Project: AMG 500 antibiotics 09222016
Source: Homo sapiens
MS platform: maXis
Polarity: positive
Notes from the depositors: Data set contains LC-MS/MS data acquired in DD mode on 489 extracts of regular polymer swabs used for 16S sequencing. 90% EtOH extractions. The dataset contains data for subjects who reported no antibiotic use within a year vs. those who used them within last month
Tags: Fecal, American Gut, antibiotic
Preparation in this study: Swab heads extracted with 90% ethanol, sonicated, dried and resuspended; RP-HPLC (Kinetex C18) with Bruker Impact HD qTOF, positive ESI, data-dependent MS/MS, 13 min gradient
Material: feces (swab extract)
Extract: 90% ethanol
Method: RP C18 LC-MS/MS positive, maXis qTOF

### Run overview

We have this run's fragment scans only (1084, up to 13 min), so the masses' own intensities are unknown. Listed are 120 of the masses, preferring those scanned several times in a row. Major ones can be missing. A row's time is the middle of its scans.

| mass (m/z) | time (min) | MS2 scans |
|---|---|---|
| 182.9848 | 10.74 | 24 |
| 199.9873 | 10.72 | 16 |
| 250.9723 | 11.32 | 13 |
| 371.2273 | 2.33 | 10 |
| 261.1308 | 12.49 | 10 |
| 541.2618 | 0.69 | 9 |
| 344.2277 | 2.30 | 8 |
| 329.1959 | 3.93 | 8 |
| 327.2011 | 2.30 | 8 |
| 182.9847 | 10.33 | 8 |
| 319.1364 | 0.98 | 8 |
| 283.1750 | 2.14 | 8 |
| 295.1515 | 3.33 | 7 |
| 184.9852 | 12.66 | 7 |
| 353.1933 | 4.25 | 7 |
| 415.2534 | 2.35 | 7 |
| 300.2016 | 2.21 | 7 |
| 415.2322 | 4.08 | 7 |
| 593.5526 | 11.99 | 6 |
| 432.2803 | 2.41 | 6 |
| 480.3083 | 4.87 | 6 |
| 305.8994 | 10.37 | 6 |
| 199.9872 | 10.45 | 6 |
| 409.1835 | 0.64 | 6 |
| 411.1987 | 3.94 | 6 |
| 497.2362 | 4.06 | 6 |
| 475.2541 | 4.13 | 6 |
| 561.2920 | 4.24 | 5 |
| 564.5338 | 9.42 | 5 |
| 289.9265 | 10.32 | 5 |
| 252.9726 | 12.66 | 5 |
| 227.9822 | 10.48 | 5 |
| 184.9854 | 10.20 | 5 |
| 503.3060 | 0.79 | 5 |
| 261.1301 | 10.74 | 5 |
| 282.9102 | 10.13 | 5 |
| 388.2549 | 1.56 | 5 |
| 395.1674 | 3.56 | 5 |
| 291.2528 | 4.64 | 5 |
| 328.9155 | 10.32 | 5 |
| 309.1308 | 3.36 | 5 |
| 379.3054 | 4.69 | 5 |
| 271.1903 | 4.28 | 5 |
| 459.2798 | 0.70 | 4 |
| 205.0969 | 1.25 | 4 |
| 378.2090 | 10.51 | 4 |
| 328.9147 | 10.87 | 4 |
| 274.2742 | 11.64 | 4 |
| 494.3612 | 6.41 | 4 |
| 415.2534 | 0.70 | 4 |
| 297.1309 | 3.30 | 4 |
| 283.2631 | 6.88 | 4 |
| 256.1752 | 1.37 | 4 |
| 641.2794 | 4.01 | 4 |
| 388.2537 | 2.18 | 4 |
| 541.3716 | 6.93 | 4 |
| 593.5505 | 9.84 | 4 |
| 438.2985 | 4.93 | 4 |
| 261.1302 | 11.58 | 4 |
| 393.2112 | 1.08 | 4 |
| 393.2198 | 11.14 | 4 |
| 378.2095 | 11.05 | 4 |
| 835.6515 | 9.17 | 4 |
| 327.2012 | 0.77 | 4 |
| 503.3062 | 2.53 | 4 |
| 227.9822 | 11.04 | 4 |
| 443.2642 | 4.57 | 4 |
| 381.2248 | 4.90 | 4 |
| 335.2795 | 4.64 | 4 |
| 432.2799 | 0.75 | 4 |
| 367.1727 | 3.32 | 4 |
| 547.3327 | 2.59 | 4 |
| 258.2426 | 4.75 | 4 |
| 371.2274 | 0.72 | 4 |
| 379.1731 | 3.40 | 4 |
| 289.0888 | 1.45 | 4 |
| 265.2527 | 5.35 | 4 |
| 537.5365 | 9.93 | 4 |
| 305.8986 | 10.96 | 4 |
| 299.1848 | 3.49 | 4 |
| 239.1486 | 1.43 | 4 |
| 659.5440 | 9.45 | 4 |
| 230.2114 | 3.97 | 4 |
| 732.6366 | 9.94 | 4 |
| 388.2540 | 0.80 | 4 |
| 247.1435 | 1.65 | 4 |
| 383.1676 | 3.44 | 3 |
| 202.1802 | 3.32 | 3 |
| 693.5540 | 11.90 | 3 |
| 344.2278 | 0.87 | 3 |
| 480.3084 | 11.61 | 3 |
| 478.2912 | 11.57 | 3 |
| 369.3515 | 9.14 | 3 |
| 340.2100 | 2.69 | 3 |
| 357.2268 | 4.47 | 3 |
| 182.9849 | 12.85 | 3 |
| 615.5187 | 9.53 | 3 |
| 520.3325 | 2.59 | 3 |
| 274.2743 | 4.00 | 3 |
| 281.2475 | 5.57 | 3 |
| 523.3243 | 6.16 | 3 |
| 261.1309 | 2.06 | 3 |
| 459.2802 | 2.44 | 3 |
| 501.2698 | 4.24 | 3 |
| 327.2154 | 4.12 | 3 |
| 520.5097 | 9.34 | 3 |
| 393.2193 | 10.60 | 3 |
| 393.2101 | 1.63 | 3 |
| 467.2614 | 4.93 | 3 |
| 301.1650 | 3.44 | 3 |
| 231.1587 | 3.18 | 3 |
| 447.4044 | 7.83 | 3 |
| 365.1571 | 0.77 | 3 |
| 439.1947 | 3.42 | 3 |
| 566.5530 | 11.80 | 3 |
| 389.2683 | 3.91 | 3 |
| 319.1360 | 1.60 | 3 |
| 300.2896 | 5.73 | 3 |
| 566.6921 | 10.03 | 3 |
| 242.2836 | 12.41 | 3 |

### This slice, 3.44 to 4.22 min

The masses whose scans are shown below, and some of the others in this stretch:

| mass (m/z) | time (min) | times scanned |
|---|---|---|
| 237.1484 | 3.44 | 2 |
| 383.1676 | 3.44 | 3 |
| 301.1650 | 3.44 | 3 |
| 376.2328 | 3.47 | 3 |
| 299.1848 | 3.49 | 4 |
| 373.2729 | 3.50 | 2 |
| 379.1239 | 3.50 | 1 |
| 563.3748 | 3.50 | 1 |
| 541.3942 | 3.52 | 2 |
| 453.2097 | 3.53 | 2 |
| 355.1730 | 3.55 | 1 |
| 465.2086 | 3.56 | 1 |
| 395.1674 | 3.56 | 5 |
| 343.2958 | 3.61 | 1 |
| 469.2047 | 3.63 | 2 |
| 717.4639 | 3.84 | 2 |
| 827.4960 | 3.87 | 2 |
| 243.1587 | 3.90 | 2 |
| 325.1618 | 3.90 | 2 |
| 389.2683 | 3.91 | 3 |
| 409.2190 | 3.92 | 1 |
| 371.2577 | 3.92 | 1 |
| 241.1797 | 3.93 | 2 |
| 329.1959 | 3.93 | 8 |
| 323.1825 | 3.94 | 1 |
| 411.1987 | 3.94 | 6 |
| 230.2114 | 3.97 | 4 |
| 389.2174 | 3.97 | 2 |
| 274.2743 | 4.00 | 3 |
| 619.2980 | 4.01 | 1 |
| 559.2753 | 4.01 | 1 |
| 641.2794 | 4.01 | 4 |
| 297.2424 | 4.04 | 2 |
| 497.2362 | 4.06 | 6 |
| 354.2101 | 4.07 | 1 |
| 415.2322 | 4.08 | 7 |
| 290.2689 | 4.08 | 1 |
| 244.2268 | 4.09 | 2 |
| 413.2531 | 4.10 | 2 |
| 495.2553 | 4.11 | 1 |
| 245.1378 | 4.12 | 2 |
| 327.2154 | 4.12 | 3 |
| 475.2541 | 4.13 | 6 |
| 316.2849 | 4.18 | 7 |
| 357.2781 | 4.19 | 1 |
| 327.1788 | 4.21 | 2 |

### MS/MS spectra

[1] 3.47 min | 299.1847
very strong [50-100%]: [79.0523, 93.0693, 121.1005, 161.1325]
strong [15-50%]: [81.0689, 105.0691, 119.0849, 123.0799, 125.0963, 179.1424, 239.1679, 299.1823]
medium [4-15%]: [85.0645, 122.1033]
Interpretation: Ion formula C16H27O5+; adduct and structure open. Confidence 0.99.
Peak assignments:
  299.1823 C16H27O5+ (precursor)
  179.1424 C12H19O+ (loss of C4H8O4)
  161.1325 C12H17+ (loss of C4H10O5)
  125.0963 C8H13O+ (loss of C8H14O4)
  123.0799 C8H11O+ (loss of C8H16O4)
  121.1005 C9H13+ (loss of C7H14O5)
  119.0849 C9H11+ (loss of C7H16O5)
  105.0691 C8H9+ (loss of C8H18O5)
  93.0693 C7H9+
  85.0645 C5H9O+
  81.0689 C6H9+
Ranked candidates for C16H26O5 [M+H]+:
  COC1OC(OC(C)=O)C23OCCC2C(C)CCC3C1C: 0.14
  CC(=O)OCCCC(=O)C1(C)CC(OC(C)=O)CC1(C)C: 0.13
  CC(=O)OCCCC12OC1(C)CC(OC(C)=O)CC2(C)C: 0.03
  something else: 0.70

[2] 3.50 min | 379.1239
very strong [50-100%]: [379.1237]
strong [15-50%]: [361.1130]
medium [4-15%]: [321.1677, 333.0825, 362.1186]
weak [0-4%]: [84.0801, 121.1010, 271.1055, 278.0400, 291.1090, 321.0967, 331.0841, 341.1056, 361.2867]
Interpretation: mefloquine, OC(c1cc(C(F)(F)F)nc2c(C(F)(F)F)cccc12)C1CCCCN1; C17H16F6N2O, [M+H]+. No standard was run. Confidence 0.91.
Peak assignments:
  379.1237 C17H17F6N2O+ (precursor)
  361.1130 C17H15F6N2+ (loss of H2O)
  341.1056 C17H14F5N2+
  333.0825 C15H11F6N2+ (loss of C2H6O)
  331.0841 C15H12F5N2O+ (loss of C2H5F)
  291.1090 C16H14F3N2+
  278.0400 C12H6F6N+ (loss of C5H11NO)
  271.1055 C13H14F3N2O+ (loss of C4H3F3)
  84.0801 C5H10N+ tetrahydropyridinium (piperidine type)
Ranked candidates for C17H16F6N2O [M+H]+:
  mefloquine, OC(c1cc(C(F)(F)F)nc2c(C(F)(F)F)cccc12)C1CCCCN1: 0.91
  something else: 0.09

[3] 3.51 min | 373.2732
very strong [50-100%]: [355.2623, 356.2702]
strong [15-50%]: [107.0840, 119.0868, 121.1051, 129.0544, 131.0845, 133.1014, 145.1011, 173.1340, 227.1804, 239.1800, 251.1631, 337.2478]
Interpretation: Ion formula C24H37O3+; adduct and structure open. Confidence 1.00.
Peak assignments:
  356.2702 C24H36O2+•
  355.2623 C24H35O2+ (loss of H2O)
  251.1631 C15H23O3+ (loss of C9H14)
  145.1011 C11H13+
  133.1014 C10H13+
  131.0845 C10H11+
  129.0544 C6H9O3+

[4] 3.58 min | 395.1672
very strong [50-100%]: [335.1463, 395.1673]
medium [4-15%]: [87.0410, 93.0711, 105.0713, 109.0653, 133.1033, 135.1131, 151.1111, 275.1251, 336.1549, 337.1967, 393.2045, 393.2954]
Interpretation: Ion formula C18H28NaO8+; adduct and structure open. Confidence 0.91.
Peak assignments:
  395.1673 C18H28NaO8+ (precursor)
  336.1549 C18H24O6+•
  335.1463 C16H24NaO6+ (loss of C2H4O2)
  275.1251 C14H20NaO4+ (loss of C4H8O4)
  151.1111 C10H15O+
  109.0653 C7H9O+

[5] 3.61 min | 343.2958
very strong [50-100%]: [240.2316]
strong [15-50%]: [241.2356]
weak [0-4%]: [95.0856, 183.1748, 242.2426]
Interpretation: Ion formula C19H39N2O3+; adduct and structure open. Confidence 1.00. Class: Carboxylic acids and derivatives.
Peak assignments:
  240.2316 C15H30NO+ (loss of C4H9NO2)

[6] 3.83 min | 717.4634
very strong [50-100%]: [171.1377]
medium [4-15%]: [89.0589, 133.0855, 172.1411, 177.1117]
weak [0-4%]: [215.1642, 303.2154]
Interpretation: Likely CCCCCCCC(=O)OCCOCCOCCOCCOCCOCCOCCOCCOCCOCCOCCOCCOCCO (C34H68O15, [M+H]+). Confidence 0.75. Class: Fatty Acyls.
Peak assignments:
  177.1117 C8H17O4+ (*CCOCCOCCOCCO)
  171.1377 C10H19O2+ (*CCOC(=O)CCCCCCC)
  133.0855 C6H13O3+ (*CCOCCOCCO)
  89.0589 C4H9O2+ (*CCOCCO)
Ranked candidates for C34H68O15 [M+H]+:
  CCCCCCCC(=O)OCCOCCOCCOCCOCCOCCOCCOCCOCCOCCOCCOCCOCCO: 0.75
  something else: 0.25

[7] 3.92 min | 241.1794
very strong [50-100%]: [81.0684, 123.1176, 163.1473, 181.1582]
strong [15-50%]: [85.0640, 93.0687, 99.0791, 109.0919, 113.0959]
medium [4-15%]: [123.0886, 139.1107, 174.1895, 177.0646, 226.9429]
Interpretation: Ion formula C14H25O3+; adduct and structure open. Possibly formed in the source. Confidence 0.92.
Peak assignments:
  181.1582 C12H21O+ (loss of C2H4O2)
  163.1473 C12H19+ (loss of C2H6O3)
  139.1107 C9H15O+ (loss of C5H10O2)
  113.0959 C7H13O+ (loss of C7H12O2)
  99.0791 C6H11O+ (loss of C8H14O2)
  93.0687 C7H9+ (loss of C7H16O3)
  85.0640 C5H9O+ (loss of C9H16O2)

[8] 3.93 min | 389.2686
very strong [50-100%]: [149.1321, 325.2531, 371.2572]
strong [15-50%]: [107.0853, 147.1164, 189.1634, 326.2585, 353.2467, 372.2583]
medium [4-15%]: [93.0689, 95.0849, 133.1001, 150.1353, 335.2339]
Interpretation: Likely formula C24H36O4 ([M+H]+, ion C24H37O4+). Confidence 0.94. Class: Steroids and steroid derivatives.
Peak assignments:
  371.2572 C24H35O3+ (loss of H2O)
  353.2467 C24H33O2+ (loss of 2 H2O)
  189.1634 C14H21+
  149.1321 C11H17+
  147.1164 C11H15+
  133.1001 C10H13+
  107.0853 C8H11+
  95.0849 C7H11+
  93.0689 C7H9+
Ranked candidates for C24H36O4 [M+H]+:
  3,12-Diketocholanic acid, CC(CCC(=O)O)C1CCC2C3CCC4CC(=O)CCC4(C)C3CC(=O)C12C: 0.31
  something else: 0.69

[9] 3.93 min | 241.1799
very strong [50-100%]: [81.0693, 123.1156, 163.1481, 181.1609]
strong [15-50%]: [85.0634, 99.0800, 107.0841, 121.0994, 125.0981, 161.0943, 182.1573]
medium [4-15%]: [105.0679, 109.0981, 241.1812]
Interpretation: Ion formula C14H25O3+; adduct and structure open. Possibly formed in the source. Confidence 0.96.
Peak assignments:
  241.1812 C14H25O3+ (precursor)
  163.1481 C12H19+ (loss of C2H6O3)
  123.1156 C9H15+ (loss of C5H10O3)
  99.0800 C6H11O+ (loss of C8H14O2)
  81.0693 C6H9+ (loss of C8H16O3)

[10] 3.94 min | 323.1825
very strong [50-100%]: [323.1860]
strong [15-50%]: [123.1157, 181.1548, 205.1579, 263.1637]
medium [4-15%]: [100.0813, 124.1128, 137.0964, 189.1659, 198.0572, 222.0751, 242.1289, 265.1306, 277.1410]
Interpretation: Neutral losses: C2H6O to 277.1410.

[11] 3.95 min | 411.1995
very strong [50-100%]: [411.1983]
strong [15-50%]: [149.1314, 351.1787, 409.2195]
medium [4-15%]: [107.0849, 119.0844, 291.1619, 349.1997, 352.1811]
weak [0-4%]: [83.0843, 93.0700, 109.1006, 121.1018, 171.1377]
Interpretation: Likely formula C19H32O8 ([M+Na]+, ion C19H32NaO8+). Confidence 0.95. Class: Carboxylic acids and derivatives.
Peak assignments:
  411.1983 C19H32NaO8+ (precursor)
  351.1787 C19H27O6+
  171.1377 C10H19O2+
  149.1314 C11H17+
  119.0844 C9H11+
  109.1006 C8H13+
  107.0849 C8H11+
  93.0700 C7H9+
  83.0843 C6H11+

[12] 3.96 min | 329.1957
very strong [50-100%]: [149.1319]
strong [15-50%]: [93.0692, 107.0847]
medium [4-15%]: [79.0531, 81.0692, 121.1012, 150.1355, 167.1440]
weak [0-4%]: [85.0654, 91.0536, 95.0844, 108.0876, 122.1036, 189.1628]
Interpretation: Likely formula C17H28O6 ([M+H]+, ion C17H29O6+). Confidence 0.90. Class: Carboxylic acids and derivatives.
Peak assignments:
  149.1319 C11H17+ (loss of C6H12O6)
  121.1012 C9H13+
  107.0847 C8H11+
  93.0692 C7H9+
  81.0692 C6H9+
  79.0531 C6H7+

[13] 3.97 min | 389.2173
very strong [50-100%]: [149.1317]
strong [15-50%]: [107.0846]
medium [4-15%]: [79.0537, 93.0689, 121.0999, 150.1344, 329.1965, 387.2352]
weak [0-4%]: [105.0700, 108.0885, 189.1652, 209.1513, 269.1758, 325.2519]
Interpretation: Elutes with scan 11, and the two masses fit one molecule, C19H32O8, as [M+Na]+ there and [M+H]+ here. So this ion is probably C19H33O8+.
Peak assignments:
  149.1317 C11H17+
  121.0999 C9H13+
  107.0846 C8H11+
  93.0689 C7H9+
  79.0537 C6H7+

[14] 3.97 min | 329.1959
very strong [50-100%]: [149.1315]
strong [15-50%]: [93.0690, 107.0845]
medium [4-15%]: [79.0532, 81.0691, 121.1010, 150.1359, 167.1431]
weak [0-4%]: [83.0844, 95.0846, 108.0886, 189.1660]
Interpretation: Likely formula C17H28O6 ([M+H]+, ion C17H29O6+). Confidence 0.90.
Peak assignments:
  167.1431 C11H19O+ (loss of C6H10O5)
  149.1315 C11H17+ (loss of C6H12O6)
  121.1010 C9H13+
  107.0845 C8H11+
  93.0690 C7H9+
  81.0691 C6H9+
  79.0532 C6H7+

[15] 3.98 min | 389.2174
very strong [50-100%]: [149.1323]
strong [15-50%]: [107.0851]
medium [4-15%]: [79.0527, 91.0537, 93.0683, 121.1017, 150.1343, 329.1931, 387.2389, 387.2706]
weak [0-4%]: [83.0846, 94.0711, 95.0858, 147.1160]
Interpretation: Comes out with scan 11, and the two masses fit one molecule, C19H32O8, as [M+Na]+ there and [M+H]+ here. So this ion is probably C19H33O8+.
Peak assignments:
  149.1323 C11H17+
  121.1017 C9H13+
  107.0851 C8H11+
  91.0537 C7H7+

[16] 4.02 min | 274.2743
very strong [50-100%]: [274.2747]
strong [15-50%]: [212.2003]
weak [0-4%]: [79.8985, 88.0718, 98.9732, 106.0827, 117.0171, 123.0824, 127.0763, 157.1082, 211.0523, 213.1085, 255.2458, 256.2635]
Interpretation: Tentatively Lauryldiethanolamine, CCCCCCCCCCCCN(CCO)CCO or a related isomer (C16H35NO2, [M+H]+). This scan alone may not settle the call. Confidence 0.64.
Peak assignments:
  274.2747 C16H36NO2+ (precursor)
  256.2635 C16H34NO+ (loss of H2O)
  212.2003 C13H26NO+
Ranked candidates:
  Lauryldiethanolamine, CCCCCCCCCCCCN(CCO)CCO as [M+H]+: 0.30
  Palmitic acid, CCCCCCCCCCCCCCCC(=O)O as [M+NH4]+: 0.11
  something else: 0.59

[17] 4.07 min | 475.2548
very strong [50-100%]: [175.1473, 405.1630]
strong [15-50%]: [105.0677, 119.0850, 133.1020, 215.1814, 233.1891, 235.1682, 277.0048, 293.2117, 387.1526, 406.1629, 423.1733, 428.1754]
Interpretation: Ion formula probably C23H39O10+. This scan alone may not settle the call.

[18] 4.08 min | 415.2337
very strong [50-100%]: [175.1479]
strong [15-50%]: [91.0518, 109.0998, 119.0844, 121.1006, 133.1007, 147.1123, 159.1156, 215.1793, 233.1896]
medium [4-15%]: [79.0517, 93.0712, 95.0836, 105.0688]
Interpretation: Likely formula C21H34O8 ([M+H]+, ion C21H35O8+). Confidence 0.85.
Peak assignments:
  233.1896 C16H25O+ (loss of C5H10O7)
  215.1793 C16H23+
  175.1479 C13H19+
  159.1156 C12H15+
  133.1007 C10H13+
  121.1006 C9H13+
  119.0844 C9H11+
  109.0998 C8H13+
  105.0688 C8H9+

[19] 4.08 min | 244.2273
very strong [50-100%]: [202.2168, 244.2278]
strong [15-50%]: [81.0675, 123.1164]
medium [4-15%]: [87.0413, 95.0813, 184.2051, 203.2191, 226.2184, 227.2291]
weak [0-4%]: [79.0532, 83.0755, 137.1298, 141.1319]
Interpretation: Neutral losses: C2H2O to 202.2168, C2H4O2 to 184.2051. Candidate ion formulas, none certain: C14H30NO2+ 0.83. If right, neutral C14H29NO2, [M+H]+. If C14H30NO2+: fragments: 202.2168 C12H28NO+, 184.2051 C12H26N+, 123.1164 C9H15+.

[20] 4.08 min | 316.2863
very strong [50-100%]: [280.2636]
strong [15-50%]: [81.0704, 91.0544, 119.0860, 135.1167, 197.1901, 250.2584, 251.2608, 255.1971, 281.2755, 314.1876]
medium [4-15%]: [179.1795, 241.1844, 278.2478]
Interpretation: Neutral losses: 2 H2O to 280.2636. Small ions: 91.0544 C7H7+.

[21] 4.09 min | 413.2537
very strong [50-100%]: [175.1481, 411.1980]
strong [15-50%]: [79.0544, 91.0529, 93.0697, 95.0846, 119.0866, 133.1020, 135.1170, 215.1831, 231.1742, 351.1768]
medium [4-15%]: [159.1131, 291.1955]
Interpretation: Ion formula probably C22H37O7+. This scan alone may not settle the call.

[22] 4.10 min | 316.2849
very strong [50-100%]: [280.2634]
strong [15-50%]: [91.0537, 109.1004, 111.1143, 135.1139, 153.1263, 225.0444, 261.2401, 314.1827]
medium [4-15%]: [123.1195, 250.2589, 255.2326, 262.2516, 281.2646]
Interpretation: Ion formula probably C18H38NO3+.

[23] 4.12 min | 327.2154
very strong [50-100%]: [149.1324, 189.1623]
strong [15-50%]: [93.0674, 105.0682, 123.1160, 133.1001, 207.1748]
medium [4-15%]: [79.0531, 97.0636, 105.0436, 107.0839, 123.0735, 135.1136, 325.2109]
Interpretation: Small ions: 149.1324 C11H17+, 133.1001 C10H13+, 123.1160 C9H15+.

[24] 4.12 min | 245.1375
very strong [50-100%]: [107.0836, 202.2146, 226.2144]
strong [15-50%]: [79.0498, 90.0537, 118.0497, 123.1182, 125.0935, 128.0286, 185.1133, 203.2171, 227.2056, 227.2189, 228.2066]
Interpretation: Unassigned.

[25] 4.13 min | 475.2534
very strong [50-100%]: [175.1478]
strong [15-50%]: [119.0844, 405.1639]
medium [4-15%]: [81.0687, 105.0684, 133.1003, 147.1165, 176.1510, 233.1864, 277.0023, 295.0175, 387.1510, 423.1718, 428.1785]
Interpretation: Ion formula probably C23H39O10+. Confidence 0.72.
Peak assignments:
  175.1478 C13H19+
  147.1165 C11H15+
  133.1003 C10H13+
  119.0844 C9H11+
  81.0687 C6H9+

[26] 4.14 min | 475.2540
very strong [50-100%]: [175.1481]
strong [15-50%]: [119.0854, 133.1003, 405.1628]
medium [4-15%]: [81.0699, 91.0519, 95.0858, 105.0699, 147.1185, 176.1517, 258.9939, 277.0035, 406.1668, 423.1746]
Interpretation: Ion formula probably C23H39O10+. This scan alone may not settle the call. Confidence 0.71.
Peak assignments:
  175.1481 C13H19+
  133.1003 C10H13+
  119.0854 C9H11+
  105.0699 C8H9+
  95.0858 C7H11+
  81.0699 C6H9+

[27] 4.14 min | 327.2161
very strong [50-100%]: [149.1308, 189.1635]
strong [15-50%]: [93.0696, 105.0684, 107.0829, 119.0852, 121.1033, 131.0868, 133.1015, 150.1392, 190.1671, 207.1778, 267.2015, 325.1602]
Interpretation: Ion formula probably C18H31O5+. Much of the strong signal is not assigned to this ion.

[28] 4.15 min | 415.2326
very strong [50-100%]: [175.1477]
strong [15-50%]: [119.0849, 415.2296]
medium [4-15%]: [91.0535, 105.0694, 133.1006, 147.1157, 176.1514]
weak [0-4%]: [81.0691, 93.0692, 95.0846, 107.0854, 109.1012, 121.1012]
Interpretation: Likely formula C21H34O8 ([M+H]+, ion C21H35O8+). Confidence 0.90.
Peak assignments:
  415.2296 C21H35O8+ (precursor)
  175.1477 C13H19+
  147.1157 C11H15+
  133.1006 C10H13+
  119.0849 C9H11+
  105.0694 C8H9+
  91.0535 C7H7+
Ranked candidates for C21H34O8 [M+H]+:
  CC(=O)OC(C)C=CC1=C(C)CC(OC2OC(CO)C(O)C(O)C2O)CC1(C)C (in silico): 0.11
  something else: 0.89

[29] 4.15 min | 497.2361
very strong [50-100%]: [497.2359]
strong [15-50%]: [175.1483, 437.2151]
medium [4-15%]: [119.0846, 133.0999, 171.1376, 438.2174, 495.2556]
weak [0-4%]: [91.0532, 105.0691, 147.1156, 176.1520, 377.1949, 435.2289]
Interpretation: Ion formula probably C23H38NaO10+. Confidence 0.68.
Peak assignments:
  497.2359 C23H38NaO10+ (precursor)
  377.1949 C21H29O6+
  175.1483 C13H19+
  171.1376 C10H19O2+
  147.1156 C11H15+
  133.0999 C10H13+
  119.0846 C9H11+
  105.0691 C8H9+
  91.0532 C7H7+

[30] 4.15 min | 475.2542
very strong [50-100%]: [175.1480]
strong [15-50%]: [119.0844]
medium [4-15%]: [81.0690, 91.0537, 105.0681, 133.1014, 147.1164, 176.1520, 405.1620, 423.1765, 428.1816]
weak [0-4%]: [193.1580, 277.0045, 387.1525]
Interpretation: Ion formula probably C23H39O10+. This scan alone may not settle the call. Confidence 0.71.
Peak assignments:
  175.1480 C13H19+
  147.1164 C11H15+
  133.1014 C10H13+
  119.0844 C9H11+
  91.0537 C7H7+
  81.0690 C6H9+

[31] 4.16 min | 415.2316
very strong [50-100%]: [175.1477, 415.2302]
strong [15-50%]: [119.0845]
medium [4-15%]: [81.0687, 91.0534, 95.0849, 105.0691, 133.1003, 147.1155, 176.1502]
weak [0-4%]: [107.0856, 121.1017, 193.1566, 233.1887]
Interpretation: Likely formula C21H34O8 ([M+H]+, ion C21H35O8+). Confidence 0.90.
Peak assignments:
  415.2302 C21H35O8+ (precursor)
  175.1477 C13H19+
  147.1155 C11H15+
  133.1003 C10H13+
  119.0845 C9H11+
  105.0691 C8H9+
  95.0849 C7H11+
  91.0534 C7H7+
  81.0687 C6H9+
Ranked candidates for C21H34O8 [M+H]+:
  CC(=O)OC(C)C=CC1=C(C)CC(OC2OC(CO)C(O)C(O)C2O)CC1(C)C (in silico): 0.11
  something else: 0.89

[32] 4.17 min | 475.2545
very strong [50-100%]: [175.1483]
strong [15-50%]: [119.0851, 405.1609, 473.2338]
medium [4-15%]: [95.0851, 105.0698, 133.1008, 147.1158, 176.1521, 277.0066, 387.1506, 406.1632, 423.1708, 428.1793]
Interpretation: Ion formula probably C23H39O10+. This scan alone may not settle the call. Confidence 0.71.
Peak assignments:
  175.1483 C13H19+
  147.1158 C11H15+
  133.1008 C10H13+
  119.0851 C9H11+
  105.0698 C8H9+
  95.0851 C7H11+

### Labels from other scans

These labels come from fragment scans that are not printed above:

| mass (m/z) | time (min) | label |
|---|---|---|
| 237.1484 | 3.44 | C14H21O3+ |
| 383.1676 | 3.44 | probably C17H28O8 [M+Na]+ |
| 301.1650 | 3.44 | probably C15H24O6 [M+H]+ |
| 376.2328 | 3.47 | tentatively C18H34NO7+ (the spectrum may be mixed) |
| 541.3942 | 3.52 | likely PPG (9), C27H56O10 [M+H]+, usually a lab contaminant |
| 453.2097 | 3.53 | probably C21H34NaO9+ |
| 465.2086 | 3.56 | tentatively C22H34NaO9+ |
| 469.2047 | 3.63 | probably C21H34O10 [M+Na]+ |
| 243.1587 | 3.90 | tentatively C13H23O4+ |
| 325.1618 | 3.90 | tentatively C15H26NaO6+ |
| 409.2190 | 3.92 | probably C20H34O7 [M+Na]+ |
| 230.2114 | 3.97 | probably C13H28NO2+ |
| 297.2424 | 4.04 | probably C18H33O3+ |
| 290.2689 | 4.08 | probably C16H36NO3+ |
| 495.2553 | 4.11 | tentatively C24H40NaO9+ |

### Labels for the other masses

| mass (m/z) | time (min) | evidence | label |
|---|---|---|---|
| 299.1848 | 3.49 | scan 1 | C16H27O5+ |
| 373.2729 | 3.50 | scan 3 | C24H37O3+ |
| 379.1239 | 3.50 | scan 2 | mefloquine, C17H16F6N2O [M+H]+ |
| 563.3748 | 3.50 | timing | probably [M+Na]+ of the molecule that gives 541.3942 (likely PPG (9)), usually a lab contaminant |
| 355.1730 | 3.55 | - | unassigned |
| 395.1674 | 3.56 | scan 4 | C18H28NaO8+ |
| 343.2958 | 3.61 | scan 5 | C19H39N2O3+ |
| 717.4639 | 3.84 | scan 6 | likely CCCCCCCC(=O)OCCOCCOCCOCCOCCOCCOCCOCCOCCOCCOCCOCCOCCO, C34H68O15 [M+H]+, usually a lab contaminant |
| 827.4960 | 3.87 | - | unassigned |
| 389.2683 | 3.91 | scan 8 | probably C24H36O4 [M+H]+ |
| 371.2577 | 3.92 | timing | probably [M+H-H2O]+ of the molecule that gives 389.2683 (C24H36O4) |
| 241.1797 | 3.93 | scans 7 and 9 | probably C14H25O3+ |
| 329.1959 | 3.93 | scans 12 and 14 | probably C17H28O6 [M+H]+ |
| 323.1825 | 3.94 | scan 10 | unassigned |
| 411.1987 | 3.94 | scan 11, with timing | probably [M+Na]+ of the molecule that gives 389.2174 (C19H32O8) |
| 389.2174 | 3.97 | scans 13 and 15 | probably C19H32O8 [M+H]+ |
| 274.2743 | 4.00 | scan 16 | tentatively Lauryldiethanolamine or an isomer, C16H35NO2 [M+H]+, usually a lab contaminant |
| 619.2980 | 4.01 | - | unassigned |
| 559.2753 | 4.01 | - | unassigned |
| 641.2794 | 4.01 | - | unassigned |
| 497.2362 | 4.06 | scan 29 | tentatively C23H38NaO10+ |
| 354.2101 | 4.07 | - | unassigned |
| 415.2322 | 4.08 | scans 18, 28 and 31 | probably C21H34O8 [M+H]+ |
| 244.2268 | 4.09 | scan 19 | unassigned |
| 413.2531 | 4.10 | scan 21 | tentatively C22H37O7+ |
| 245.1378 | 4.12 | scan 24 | unassigned |
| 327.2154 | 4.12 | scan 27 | tentatively C18H31O5+ (the spectrum may be mixed) |
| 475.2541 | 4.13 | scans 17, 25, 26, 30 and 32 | tentatively C23H39O10+ |
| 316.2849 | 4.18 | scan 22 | tentatively C18H38NO3+ |
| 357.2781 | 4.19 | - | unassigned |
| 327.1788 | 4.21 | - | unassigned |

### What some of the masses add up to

- At 3.52 min, 2 masses probably come from one molecule, likely PPG (9) (C27H56O10), usually a lab contaminant: 541.3942 [M+H]+ and 563.3748 [M+Na]+.
- At 3.91 min, 2 masses probably come from one molecule, C24H36O4: 389.2683 [M+H]+ and 371.2577 [M+H-H2O]+.
- At 3.97 min, 2 masses probably come from one molecule, C19H32O8: 389.2174 [M+H]+ and 411.1987 [M+Na]+.